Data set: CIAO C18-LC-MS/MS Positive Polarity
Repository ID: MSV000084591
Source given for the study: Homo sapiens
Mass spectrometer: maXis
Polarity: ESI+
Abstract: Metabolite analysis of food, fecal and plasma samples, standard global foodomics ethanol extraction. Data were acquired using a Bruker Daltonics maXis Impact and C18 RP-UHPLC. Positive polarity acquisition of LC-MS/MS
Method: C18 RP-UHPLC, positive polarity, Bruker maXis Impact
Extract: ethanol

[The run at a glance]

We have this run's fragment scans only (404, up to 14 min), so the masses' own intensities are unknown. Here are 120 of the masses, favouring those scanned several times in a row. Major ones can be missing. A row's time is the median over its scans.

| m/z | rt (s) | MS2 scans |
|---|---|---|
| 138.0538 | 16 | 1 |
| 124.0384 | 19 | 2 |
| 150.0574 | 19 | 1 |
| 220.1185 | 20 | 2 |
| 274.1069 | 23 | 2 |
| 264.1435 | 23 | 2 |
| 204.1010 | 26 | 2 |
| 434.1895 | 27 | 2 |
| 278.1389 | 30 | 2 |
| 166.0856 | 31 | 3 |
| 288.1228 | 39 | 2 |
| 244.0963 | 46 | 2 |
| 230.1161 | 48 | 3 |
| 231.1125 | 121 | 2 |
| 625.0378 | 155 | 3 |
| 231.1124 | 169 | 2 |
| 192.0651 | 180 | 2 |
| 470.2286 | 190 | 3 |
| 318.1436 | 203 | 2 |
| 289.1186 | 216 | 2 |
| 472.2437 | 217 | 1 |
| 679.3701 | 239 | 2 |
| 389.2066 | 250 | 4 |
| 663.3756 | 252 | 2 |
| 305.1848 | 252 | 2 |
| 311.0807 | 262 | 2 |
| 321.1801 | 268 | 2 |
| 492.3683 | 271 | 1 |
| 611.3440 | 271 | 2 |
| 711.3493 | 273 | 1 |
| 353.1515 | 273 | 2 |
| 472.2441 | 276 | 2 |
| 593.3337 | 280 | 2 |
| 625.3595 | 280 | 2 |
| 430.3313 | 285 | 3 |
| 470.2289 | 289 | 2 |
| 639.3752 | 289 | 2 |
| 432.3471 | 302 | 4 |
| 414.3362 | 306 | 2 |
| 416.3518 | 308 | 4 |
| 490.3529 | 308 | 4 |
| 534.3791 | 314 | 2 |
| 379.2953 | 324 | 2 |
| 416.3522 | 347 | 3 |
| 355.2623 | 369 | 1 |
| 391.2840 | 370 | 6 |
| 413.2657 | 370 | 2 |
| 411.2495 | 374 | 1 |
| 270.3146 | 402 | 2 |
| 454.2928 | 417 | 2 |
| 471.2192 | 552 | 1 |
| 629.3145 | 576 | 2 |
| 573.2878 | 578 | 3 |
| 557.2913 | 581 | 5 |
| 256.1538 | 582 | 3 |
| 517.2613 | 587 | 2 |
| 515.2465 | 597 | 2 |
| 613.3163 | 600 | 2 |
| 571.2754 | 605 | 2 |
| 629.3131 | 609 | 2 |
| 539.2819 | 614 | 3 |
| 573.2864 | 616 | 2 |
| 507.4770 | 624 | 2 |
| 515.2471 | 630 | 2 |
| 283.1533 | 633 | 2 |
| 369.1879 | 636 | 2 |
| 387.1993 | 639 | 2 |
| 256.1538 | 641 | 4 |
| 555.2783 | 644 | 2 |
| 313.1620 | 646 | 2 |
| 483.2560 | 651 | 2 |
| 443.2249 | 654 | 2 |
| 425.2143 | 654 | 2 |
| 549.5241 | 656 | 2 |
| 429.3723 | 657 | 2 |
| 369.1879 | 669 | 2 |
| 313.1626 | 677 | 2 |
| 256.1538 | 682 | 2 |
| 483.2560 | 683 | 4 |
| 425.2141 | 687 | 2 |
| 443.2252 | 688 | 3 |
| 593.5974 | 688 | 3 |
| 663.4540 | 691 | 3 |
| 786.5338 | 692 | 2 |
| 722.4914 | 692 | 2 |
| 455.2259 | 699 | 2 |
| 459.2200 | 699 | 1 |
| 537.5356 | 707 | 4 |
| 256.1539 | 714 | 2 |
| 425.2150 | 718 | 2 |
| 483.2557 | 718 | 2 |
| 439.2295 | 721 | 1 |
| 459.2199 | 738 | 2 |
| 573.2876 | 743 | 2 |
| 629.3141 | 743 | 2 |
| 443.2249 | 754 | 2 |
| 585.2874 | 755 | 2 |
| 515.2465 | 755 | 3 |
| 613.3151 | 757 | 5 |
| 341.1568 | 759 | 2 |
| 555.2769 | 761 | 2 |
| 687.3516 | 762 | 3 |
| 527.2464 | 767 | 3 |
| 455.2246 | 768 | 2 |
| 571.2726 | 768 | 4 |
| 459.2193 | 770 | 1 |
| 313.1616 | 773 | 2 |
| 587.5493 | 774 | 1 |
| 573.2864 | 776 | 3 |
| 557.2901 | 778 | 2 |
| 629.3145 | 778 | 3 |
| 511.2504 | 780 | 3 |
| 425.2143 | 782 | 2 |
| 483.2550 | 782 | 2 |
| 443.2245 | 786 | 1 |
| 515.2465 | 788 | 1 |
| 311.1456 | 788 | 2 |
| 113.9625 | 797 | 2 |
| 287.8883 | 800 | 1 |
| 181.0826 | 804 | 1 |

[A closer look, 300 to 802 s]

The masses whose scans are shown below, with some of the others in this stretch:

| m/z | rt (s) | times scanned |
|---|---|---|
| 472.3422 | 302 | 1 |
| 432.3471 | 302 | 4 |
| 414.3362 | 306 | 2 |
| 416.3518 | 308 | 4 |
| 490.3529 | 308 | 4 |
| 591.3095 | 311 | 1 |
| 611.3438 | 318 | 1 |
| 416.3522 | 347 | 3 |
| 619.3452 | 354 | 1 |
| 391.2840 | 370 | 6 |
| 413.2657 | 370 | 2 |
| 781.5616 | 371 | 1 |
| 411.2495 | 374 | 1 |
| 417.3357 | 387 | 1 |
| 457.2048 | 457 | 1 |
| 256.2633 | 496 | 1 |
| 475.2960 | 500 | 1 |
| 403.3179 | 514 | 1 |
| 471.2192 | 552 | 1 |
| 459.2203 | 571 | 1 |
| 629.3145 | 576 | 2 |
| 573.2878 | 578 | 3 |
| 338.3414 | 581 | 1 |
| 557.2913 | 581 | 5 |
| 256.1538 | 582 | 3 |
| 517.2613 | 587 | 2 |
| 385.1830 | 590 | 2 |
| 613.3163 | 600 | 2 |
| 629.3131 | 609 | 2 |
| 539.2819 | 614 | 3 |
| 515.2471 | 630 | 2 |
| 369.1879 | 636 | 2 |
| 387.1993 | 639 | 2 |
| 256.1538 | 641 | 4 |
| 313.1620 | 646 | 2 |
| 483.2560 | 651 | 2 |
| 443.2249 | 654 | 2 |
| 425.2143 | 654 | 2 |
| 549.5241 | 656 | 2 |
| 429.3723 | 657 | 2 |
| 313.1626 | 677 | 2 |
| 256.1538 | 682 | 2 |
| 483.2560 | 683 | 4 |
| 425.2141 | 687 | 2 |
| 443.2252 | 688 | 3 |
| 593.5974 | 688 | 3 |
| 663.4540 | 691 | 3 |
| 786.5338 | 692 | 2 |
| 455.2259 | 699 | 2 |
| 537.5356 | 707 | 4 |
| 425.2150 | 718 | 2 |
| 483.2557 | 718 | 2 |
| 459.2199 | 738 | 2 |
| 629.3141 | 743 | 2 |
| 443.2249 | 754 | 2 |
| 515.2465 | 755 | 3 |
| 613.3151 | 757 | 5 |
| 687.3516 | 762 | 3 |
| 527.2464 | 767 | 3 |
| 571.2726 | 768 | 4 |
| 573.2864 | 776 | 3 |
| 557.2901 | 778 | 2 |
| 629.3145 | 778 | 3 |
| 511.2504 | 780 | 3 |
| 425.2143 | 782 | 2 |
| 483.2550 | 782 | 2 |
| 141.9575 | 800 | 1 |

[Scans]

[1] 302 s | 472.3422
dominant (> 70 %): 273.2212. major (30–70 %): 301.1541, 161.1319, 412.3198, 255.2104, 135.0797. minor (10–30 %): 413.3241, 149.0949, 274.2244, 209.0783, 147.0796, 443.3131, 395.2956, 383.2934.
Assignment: Ion formula probably C29H46NO4+.
Peak formulas, by exact mass:
443.3131: C28H43O4+ loss of CH3N
412.3198: C27H42NO2+ loss of C2H4O2
383.2934: C26H39O2+ loss of C3H7NO2
273.2212: C19H29O+ loss of C10H17NO3
255.2104: C19H27+
161.1319: C12H17+
149.0949: C10H13O+
147.0796: C10H11O+
135.0797: C9H11O+

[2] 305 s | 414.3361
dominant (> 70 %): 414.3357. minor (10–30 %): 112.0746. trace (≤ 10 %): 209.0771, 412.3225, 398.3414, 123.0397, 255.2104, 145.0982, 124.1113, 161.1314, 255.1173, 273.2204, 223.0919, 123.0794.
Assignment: Ion formula C27H44NO2+; adduct and structure open.

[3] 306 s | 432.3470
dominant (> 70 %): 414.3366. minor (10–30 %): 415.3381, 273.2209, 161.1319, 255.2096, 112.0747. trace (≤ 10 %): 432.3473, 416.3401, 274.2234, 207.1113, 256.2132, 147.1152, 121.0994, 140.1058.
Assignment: [M+H]+ of C27H45NO3; a weak lead is CC1CNC2C(C)C3C(CC4C5CCC6CC(O)CCC6(C)C5CCC43C)OC2(O)C1 or something close to it. Likely class: Steroids and steroid derivatives.
Structure candidates for C27H45NO3 [M+H]+, most likely first:
CC1CNC2C(C)C3C(CC4C5CCC6CC(O)CCC6(C)C5CCC43C)OC2(O)C1: 35%
CC1CNC2(CC1O)OC1CC3C4CCC5CC(O)CCC5(C)C4CCC3(C)C1C2C: 6%
Peimine, CC1CCC2N(C1)CC1C3CC4C(CC(O)C5CC(O)CCC54C)C3CCC1C2(C)O: 3%
none of these: 56%
Peak formulas, by exact mass:
432.3473: precursor
414.3366: C27H44NO2+ loss of H2O
273.2209: C19H29O+ loss of C8H17NO2
255.2096: C19H27+ loss of C8H19NO3
161.1319: C12H17+
112.0747: C6H10NO+

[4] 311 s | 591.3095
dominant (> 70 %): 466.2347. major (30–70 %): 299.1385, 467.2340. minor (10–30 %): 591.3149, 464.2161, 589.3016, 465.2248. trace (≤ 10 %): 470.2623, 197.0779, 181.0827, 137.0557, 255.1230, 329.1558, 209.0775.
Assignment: Ion formula probably C33H41N4O6+. The selected precursor is its M+2 isotope peak.

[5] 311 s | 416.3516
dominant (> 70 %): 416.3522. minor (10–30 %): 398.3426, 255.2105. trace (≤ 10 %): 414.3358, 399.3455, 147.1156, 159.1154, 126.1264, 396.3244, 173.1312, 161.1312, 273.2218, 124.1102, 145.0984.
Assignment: Tentatively Tomatidine, CC1CCC2(NC1)OC1CC3C4CCC5CC(O)CCC5(C)C4CCC3(C)C1C2C (C27H45NO2, [M+H]+).

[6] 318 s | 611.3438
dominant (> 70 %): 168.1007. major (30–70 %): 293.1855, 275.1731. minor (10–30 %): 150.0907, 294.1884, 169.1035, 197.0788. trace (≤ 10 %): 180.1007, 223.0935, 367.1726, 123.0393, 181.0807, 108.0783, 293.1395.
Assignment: C33H47N4O7+; most likely C33H46N4O7 as [M+H]+. No structure assigned. Likely class: Tetrapyrroles and derivatives.
Peak formulas, by exact mass:
293.1855: C16H25N2O3+
275.1731: C16H23N2O2+
180.1007: C10H14NO2+
168.1007: C9H14NO2+
150.0907: C9H12NO+

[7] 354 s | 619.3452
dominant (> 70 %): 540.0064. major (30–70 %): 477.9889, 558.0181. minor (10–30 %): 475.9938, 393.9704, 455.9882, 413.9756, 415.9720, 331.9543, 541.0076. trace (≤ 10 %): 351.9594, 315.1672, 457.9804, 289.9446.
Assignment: Ion formula probably C33H48N4NaO6+. This scan alone may not settle the call. Much of the strong signal is not assigned to this ion.

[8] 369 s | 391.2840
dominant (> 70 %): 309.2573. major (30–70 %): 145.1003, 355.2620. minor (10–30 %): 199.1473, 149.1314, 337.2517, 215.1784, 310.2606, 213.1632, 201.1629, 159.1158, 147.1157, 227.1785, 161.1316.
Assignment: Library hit: 12-Ketolithocholic acid; C24H38O4; [M+H]+; CC(CCC(=O)O)C1CCC2C3CCC4CC(O)CCC4(C)C3CC(=O)C12C. Belongs to Steroids and steroid derivatives.
Peak formulas, by exact mass:
355.2620: C24H35O2+ loss of 2 H2O
337.2517: C24H33O+ loss of 3 H2O
309.2573: C23H33+
227.1785: C17H23+ loss of C7H16O4
215.1784: C16H23+ loss of C8H16O4
213.1632: C16H21+ loss of C8H18O4
201.1629: C15H21+ loss of C9H18O4
199.1473: C15H19+ loss of C9H20O4
161.1316: C12H17+
159.1158: C12H15+
149.1314: C11H17+
147.1157: C11H15+
145.1003: C11H13+

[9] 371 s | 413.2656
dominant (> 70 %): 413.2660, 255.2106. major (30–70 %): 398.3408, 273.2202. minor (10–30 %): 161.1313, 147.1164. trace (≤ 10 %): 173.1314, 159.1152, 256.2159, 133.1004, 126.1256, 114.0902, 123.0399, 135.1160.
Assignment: Appears at about the same time as scan 8, and together they fit one molecule, C24H38O4, as [M+H]+ there and [M+Na]+ here. That would make the ion C24H38NaO4+.
Structure candidates for C24H38O4 [M+Na]+, most likely first:
Apocholic acid, CC(CCC(=O)O)C1CCC2=C3CCC4CC(O)CCC4(C)C3CC(O)C21C: 19%
3beta,7alpha-Dihydroxychol-4-en-24-oic Acid, CC(CCC(=O)O)C1CCC2C3C(O)CC4=CC(O)CCC4(C)C3CCC12C: 3%
3alpha,7beta-Dihydroxy-5beta-chol-22-en-24-oic Acid, CC(C=CC(=O)O)C1CCC2C3C(O)CC4CC(O)CCC4(C)C3CCC12C: 3%
none of these: 75%
Peak formulas, by exact mass:
413.2660: precursor
273.2202: C19H29O+ loss of C5H9NaO3
255.2106: C19H27+ loss of C5H11NaO4
173.1314: C13H17+
161.1313: C12H17+
159.1152: C12H15+
147.1164: C11H15+
135.1160: C10H15+
133.1004: C10H13+

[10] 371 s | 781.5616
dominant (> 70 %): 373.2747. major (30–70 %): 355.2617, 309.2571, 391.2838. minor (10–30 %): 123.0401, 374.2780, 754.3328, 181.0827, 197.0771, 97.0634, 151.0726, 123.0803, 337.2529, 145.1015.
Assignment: Elutes with scan 8, and together they fit one molecule, C24H38O4, as [M+H]+ there and [2M+H]+ here. So this ion is probably C48H77O8+.

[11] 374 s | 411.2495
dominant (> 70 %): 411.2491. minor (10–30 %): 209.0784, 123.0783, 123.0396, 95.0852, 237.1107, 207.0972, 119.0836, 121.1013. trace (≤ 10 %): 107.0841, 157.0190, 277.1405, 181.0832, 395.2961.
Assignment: Ion formula probably C24H36NaO4+.
Peak formulas, by exact mass:
411.2491: precursor
207.0972: C10H16NaO3+
107.0841: C8H11+
95.0852: C7H11+

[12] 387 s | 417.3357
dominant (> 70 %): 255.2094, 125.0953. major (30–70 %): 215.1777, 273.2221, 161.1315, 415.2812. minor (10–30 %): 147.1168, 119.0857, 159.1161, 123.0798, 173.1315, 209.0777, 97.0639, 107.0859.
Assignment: C27H45O3+; most likely C27H44O3 as [M+H]+. No structure assigned.
Peak formulas, by exact mass:
255.2094: C19H27+ loss of C8H18O3
215.1777: C16H23+
173.1315: C13H17+
161.1315: C12H17+
159.1161: C12H15+
147.1168: C11H15+
125.0953: C8H13O+
119.0857: C9H11+
97.0639: C6H9O+

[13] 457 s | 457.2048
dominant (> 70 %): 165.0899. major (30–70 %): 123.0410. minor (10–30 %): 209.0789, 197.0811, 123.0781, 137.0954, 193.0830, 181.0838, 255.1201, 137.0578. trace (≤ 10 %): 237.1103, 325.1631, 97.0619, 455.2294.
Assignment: Ion formula probably C20H34NaO10+. This spectrum alone may not be enough to confirm it.
Peak formulas, by exact mass:
325.1631: C17H25O6+
193.0830: C9H14NaO3+
165.0899: C10H13O2+
137.0954: C9H13O+
97.0619: C4H10NaO+

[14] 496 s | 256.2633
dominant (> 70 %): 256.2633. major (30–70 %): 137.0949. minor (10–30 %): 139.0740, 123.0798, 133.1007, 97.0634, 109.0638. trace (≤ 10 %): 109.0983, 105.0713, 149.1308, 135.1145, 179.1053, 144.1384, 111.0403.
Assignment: Ion formula probably C16H34NO+. This scan alone may not settle the call.

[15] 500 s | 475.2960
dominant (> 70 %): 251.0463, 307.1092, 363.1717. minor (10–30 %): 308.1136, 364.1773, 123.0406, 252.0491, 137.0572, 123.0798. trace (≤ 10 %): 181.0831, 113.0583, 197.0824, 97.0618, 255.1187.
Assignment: Tentatively bis(2,4-ditert-butylphenyl) hydrogen phosphate, CC(C)(C)c1ccc(OP(=O)(O)Oc2ccc(C(C)(C)C)cc2C(C)(C)C)c(C(C)(C)C)c1 (C28H43O4P, [M+H]+). Likely class: Organic phosphoric acids and derivatives.
Structure candidates for C28H43O4P [M+H]+, most likely first:
bis(2,4-ditert-butylphenyl) hydrogen phosphate, CC(C)(C)c1ccc(OP(=O)(O)Oc2ccc(C(C)(C)C)cc2C(C)(C)C)c(C(C)(C)C)c1: 68%
none of these: 32%
Peak formulas, by exact mass:
363.1717: C20H28O4P+ loss of C8H16
307.1092: C16H20O4P+ loss of C12H24

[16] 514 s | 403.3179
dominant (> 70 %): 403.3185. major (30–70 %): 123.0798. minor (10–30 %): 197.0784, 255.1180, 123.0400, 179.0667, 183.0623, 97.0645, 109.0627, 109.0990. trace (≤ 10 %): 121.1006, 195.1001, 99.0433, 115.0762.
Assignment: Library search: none. No formula scored well. Small ions: 97.0645 C6H9O+.

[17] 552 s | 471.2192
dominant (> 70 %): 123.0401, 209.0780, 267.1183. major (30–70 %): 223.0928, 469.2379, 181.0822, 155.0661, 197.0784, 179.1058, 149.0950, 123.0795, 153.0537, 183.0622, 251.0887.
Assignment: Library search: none. No formula scored well.

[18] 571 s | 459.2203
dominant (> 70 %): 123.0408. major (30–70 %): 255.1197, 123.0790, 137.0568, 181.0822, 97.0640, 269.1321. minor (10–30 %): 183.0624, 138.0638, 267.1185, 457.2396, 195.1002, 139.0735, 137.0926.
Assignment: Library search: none. No formula scored well.

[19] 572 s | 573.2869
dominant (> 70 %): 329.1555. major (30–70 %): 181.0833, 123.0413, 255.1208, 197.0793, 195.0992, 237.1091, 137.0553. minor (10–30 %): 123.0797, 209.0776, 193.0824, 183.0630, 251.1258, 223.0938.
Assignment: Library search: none. Formula candidates: C26H46NaO12+ 0.10.

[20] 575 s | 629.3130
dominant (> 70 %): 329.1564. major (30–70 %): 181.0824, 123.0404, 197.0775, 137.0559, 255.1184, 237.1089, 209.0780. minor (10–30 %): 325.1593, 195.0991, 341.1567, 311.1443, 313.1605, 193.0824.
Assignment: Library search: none. Formula candidates: C29H50NaO13+ 0.15.

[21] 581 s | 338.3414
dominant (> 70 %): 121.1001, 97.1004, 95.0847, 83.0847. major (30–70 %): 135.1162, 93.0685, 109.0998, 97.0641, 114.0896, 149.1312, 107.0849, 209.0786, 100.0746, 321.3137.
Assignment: C22H44NO+; most likely C22H43NO as [M+H]+. No structure assigned. Likely class: Fatty Acyls.
Peak formulas, by exact mass:
321.3137: C22H41O+ loss of NH3
149.1312: C11H17+
135.1162: C10H15+
109.0998: C8H13+
107.0849: C8H11+
100.0746: C5H10NO+
97.1004: C7H13+
97.0641: C6H9O+
95.0847: C7H11+
93.0685: C7H9+
83.0847: C6H11+

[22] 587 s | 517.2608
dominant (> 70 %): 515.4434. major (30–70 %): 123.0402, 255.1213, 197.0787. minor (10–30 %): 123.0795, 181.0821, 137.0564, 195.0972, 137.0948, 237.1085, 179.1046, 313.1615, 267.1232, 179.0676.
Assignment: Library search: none. No formula scored well.

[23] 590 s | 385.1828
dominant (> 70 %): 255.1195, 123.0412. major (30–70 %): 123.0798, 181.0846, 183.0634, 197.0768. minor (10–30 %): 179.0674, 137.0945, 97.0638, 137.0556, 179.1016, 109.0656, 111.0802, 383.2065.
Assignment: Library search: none. No formula scored well. Small ions: 111.0802 C7H11O+.

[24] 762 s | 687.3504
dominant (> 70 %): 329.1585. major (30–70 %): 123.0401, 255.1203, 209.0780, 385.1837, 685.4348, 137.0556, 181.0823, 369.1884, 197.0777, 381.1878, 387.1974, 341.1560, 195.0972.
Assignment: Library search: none. Formula candidates: C39H52NaO9+ 0.10.

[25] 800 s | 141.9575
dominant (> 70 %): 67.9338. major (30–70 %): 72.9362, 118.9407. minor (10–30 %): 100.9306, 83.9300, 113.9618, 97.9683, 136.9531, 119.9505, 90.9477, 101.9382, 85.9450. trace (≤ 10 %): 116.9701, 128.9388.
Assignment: Reads as inorganic or metal-containing ion.

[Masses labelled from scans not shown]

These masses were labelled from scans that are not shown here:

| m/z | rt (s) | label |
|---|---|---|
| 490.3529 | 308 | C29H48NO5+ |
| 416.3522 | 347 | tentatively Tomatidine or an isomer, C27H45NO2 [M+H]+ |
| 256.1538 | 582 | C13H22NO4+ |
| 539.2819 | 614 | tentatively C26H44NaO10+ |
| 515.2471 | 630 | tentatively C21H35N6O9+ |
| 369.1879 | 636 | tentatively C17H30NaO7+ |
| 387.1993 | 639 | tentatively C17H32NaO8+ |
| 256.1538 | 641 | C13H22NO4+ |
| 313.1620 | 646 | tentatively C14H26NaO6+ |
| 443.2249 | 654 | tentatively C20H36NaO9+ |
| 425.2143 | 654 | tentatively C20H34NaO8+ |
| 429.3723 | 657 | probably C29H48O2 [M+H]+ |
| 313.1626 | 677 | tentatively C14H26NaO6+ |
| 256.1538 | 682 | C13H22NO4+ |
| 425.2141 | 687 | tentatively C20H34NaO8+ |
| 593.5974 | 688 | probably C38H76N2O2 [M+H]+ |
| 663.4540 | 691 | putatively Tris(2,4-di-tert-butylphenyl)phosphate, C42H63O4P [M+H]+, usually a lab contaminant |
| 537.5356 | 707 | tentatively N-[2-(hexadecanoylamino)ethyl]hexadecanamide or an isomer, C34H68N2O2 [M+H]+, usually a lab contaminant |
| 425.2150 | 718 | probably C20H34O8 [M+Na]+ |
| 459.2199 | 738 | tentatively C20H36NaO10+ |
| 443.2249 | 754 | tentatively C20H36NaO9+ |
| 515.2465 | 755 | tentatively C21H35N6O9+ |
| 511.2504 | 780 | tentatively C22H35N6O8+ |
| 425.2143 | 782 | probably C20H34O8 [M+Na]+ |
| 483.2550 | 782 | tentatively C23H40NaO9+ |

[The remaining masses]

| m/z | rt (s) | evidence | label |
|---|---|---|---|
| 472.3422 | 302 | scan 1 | tentatively C29H46NO4+ |
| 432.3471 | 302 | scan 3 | tentatively CC1CNC2C(C)C3C(CC4C5CCC6CC(O)CCC6(C)C5CCC43C)OC2(O)C1 or an isomer, C27H45NO3 [M+H]+ |
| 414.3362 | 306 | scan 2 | probably C27H44NO2+ |
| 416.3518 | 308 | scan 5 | tentatively Tomatidine, C27H45NO2 [M+H]+ |
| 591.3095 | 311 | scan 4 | perhaps an isotope peak of C33H41N4O6+ |
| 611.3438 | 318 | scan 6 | probably C33H46N4O7 [M+H]+ |
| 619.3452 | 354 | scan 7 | tentatively C33H48N4NaO6+ (the spectrum may be mixed) |
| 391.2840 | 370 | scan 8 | putatively 12-Ketolithocholic acid, C24H38O4 [M+H]+ |
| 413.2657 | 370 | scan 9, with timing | probably [M+Na]+ of the molecule that gives 391.2840 (putatively 12-Ketolithocholic acid) |
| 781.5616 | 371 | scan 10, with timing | probably [2M+H]+ of the molecule that gives 391.2840 (putatively 12-Ketolithocholic acid) |
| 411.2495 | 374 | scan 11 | tentatively C24H36NaO4+ |
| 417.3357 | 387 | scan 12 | probably C27H44O3 [M+H]+ |
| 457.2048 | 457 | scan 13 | tentatively C20H34NaO10+ |
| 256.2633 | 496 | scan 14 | tentatively C16H34NO+ |
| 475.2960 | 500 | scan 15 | tentatively bis(2,4-ditert-butylphenyl) hydrogen phosphate, C28H43O4P [M+H]+, usually a lab contaminant |
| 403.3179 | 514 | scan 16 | unknown |
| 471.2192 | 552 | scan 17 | unknown |
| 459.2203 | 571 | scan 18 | unknown |
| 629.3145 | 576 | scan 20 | unknown |
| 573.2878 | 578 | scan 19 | unknown |
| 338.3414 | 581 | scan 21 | probably C22H43NO [M+H]+ |
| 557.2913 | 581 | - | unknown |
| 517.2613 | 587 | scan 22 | unknown |
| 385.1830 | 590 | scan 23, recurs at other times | unknown (perhaps background, or a peak's tail) |
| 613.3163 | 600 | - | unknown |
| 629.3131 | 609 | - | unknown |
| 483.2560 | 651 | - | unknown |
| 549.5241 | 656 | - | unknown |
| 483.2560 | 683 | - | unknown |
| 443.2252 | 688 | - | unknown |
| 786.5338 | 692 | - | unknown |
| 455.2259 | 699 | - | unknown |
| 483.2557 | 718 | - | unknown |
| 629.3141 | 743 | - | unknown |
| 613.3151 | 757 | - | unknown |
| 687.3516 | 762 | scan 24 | unknown |
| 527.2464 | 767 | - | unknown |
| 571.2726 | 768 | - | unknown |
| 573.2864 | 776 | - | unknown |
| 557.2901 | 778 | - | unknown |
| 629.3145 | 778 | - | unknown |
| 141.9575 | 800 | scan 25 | probably an inorganic or metal-containing ion |

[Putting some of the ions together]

- At 370 s, 3 masses probably come from one molecule, putatively 12-Ketolithocholic acid (C24H38O4): 391.2840 [M+H]+, 413.2657 [M+Na]+ and 781.5616 [2M+H]+.